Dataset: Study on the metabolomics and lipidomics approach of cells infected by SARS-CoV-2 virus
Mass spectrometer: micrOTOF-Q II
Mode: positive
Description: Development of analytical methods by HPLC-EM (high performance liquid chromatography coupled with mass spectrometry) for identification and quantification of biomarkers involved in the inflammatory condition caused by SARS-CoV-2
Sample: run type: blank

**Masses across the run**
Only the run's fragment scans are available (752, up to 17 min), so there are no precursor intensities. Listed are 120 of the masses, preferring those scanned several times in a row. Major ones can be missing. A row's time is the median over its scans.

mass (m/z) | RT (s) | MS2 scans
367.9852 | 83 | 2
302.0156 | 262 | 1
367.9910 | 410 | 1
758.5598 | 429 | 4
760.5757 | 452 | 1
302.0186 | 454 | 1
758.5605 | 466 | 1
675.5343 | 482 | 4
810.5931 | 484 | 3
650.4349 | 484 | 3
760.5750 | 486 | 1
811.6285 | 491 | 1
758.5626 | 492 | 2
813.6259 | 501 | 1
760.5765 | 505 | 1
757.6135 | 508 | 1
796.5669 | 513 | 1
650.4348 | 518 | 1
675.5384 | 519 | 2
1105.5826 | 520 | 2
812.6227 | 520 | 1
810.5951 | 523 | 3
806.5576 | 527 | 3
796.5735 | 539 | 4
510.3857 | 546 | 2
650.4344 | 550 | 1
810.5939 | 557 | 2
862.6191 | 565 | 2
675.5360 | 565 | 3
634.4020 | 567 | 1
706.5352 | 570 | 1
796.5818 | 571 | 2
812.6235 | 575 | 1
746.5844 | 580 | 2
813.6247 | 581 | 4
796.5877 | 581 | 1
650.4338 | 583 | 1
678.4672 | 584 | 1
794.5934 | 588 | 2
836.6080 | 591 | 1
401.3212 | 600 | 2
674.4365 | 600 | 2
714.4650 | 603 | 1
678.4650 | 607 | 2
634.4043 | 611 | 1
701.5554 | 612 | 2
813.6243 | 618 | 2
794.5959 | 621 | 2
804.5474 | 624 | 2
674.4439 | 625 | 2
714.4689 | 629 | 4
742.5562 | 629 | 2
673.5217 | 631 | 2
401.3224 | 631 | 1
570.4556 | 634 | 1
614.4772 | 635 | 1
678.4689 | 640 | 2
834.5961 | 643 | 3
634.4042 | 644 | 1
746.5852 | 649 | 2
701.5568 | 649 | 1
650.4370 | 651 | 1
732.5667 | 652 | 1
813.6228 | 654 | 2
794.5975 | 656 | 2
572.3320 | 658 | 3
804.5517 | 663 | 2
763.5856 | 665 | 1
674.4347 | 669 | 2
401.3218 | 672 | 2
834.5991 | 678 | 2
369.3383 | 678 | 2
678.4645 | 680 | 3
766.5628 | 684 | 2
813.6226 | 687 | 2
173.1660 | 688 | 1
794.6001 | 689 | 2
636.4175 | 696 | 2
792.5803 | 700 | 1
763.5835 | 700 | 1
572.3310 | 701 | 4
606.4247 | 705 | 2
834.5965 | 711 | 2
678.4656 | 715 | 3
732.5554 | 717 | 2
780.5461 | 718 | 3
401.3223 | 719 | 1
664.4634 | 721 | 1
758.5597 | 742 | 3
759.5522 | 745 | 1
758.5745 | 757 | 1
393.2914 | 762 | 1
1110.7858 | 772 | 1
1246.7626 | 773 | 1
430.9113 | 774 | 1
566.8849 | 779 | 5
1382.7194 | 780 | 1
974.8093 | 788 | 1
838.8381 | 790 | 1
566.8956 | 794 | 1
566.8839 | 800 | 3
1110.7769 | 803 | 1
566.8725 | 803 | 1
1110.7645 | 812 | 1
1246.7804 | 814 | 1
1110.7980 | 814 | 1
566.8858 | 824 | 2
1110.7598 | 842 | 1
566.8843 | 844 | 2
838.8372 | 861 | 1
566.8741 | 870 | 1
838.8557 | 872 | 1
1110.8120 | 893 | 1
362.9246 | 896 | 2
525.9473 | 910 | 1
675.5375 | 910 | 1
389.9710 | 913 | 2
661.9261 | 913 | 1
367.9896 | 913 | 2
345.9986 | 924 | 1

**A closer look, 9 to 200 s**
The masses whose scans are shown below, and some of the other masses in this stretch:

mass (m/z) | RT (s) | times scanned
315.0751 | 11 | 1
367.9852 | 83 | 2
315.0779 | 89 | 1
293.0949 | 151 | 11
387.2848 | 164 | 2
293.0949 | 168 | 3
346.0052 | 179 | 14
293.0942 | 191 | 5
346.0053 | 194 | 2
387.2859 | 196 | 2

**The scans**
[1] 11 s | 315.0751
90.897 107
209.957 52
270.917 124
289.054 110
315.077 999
Best ion formula, uncertain: C10H16N2NaO8+. This ion alone may not settle the call.

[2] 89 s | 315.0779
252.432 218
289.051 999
The ion is C10H16N2NaO8+. This ion alone may not settle the call.

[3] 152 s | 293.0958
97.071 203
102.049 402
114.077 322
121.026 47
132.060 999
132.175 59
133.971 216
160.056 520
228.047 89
The ion is C10H17N2O8+. A better scan would help confirm this. Much of the strong signal is not assigned to this ion.

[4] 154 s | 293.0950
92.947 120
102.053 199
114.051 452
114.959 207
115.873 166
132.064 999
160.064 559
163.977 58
Best ion formula, uncertain: C10H17N2O8+. A better scan would help confirm this.

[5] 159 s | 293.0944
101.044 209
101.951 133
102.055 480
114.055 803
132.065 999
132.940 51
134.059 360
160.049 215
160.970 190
[M+H]+ of C10H16N2O8; best candidate, uncertain: EDTA, O=C(O)CN(CCN(CC(=O)O)CC(=O)O)CC(=O)O. Confidence 0.61.
Assigned peaks:
  102.055 = C4H8NO2+
  132.065 = C5H10NO3+
  134.059 = C8H8NO+
  160.970 = C4HO7+
Candidates for C10H16N2O8 [M+H]+, with the chance of each:
  0.61 EDTA, O=C(O)CN(CCN(CC(=O)O)CC(=O)O)CC(=O)O
  0.07 O=C(O)CN(C=C(O)O)CCN(CC(=O)O)CC(=O)O
  0.32 none of these

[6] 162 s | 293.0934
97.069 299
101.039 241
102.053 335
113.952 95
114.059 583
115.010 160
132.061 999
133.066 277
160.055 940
Best ion formula, uncertain: C10H17N2O8+. A better scan would help confirm this. Much of the strong signal is not assigned to this ion.

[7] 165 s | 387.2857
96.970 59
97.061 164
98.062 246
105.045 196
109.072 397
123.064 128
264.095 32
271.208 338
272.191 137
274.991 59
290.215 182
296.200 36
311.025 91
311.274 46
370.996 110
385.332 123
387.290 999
Best ion formula, uncertain: C25H39O3+. Much of the strong signal is not assigned to this ion.

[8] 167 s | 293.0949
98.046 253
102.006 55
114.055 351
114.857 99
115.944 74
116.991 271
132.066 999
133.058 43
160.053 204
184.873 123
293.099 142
Best ion formula, uncertain: C10H17N2O8+. A better scan would help confirm this.

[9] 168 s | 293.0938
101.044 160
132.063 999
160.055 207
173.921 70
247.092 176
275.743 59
[M+H]+ of C10H16N2O8; best candidate, uncertain: EDTA, O=C(O)CN(CCN(CC(=O)O)CC(=O)O)CC(=O)O.

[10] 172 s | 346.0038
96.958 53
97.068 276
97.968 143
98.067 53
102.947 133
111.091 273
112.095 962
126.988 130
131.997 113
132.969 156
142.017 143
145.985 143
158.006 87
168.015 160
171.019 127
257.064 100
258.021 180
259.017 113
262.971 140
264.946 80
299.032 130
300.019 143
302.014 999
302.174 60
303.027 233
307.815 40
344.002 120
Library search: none. Formula: undetermined. Precursor loses CO2 to 302.014. Fragments with one fitting formula: 111.091 C6H11N2+.

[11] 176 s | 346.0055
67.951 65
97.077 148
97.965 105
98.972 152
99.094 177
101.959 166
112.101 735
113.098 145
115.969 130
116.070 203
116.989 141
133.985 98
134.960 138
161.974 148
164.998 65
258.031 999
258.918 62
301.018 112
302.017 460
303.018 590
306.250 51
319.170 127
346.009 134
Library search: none. Formula: undetermined. Precursor loses CO2 to 302.017. Fragments with one fitting formula: 116.070 C5H10NO2+.

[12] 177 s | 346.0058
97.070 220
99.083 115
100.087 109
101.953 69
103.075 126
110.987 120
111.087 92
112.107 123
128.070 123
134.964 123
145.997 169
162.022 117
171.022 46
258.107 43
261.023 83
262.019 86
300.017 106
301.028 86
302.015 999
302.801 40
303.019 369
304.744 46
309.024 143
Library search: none. Formula: undetermined. Fragments with one fitting formula: 128.070 C6H10NO2+, 103.075 C5H11O2+.

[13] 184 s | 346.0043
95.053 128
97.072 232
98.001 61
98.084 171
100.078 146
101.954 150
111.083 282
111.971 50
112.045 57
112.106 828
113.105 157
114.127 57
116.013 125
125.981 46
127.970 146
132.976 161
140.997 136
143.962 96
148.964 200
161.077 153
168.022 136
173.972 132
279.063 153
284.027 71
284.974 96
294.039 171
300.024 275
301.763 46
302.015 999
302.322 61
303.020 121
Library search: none. Formula: undetermined. Precursor loses CO2 to 302.015. Fragments with one fitting formula: 114.127 C7H16N+.

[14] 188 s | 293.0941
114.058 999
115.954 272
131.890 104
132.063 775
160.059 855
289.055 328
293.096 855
The ion is C10H17N2O8+. A better scan would help confirm this.

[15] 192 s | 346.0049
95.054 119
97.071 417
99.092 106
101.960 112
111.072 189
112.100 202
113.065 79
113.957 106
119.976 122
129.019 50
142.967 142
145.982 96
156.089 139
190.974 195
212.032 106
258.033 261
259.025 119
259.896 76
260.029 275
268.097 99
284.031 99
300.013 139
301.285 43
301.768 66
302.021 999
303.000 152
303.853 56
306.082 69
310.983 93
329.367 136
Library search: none. Formula: undetermined. Precursor loses HNCO to 303.000. Fragments with one fitting formula: 99.092 C5H11N2+.

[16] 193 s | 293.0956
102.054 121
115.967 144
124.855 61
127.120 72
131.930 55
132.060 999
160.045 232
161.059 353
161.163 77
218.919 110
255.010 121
Best ion formula, uncertain: C10H17N2O8+. Much of the strong signal is not assigned to this ion.

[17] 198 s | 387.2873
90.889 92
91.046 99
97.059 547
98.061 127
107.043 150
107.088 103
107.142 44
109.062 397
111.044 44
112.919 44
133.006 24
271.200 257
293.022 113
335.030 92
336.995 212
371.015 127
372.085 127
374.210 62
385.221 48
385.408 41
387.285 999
Best ion formula, uncertain: C25H39O3+. Much of the strong signal is not assigned to this ion.

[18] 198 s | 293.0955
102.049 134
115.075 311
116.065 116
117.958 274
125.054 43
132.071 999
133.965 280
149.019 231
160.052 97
The ion is C10H17N2O8+. A better scan would help confirm this. Much of the strong signal is not assigned to this ion.

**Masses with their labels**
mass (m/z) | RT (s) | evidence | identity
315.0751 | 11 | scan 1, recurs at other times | tentatively C10H16N2NaO8+ (perhaps background, or a peak's tail)
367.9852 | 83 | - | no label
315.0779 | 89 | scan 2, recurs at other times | probably C10H16N2NaO8+ (perhaps background, or a peak's tail)
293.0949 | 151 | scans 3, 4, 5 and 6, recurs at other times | tentatively EDTA, C10H16N2O8 [M+H]+, usually a lab contaminant (perhaps background, or a peak's tail)
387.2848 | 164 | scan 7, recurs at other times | tentatively C25H39O3+ (the spectrum may be mixed) (perhaps background, or a peak's tail)
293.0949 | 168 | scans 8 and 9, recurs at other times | tentatively EDTA, C10H16N2O8 [M+H]+, usually a lab contaminant (perhaps background, or a peak's tail)
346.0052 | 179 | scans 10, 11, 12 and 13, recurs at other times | no label (perhaps background, or a peak's tail)
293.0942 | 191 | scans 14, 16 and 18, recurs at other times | probably C10H17N2O8+ (perhaps background, or a peak's tail)
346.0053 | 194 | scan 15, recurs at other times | no label (perhaps background, or a peak's tail)
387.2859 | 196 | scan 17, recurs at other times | tentatively C25H39O3+ (the spectrum may be mixed) (perhaps background, or a peak's tail)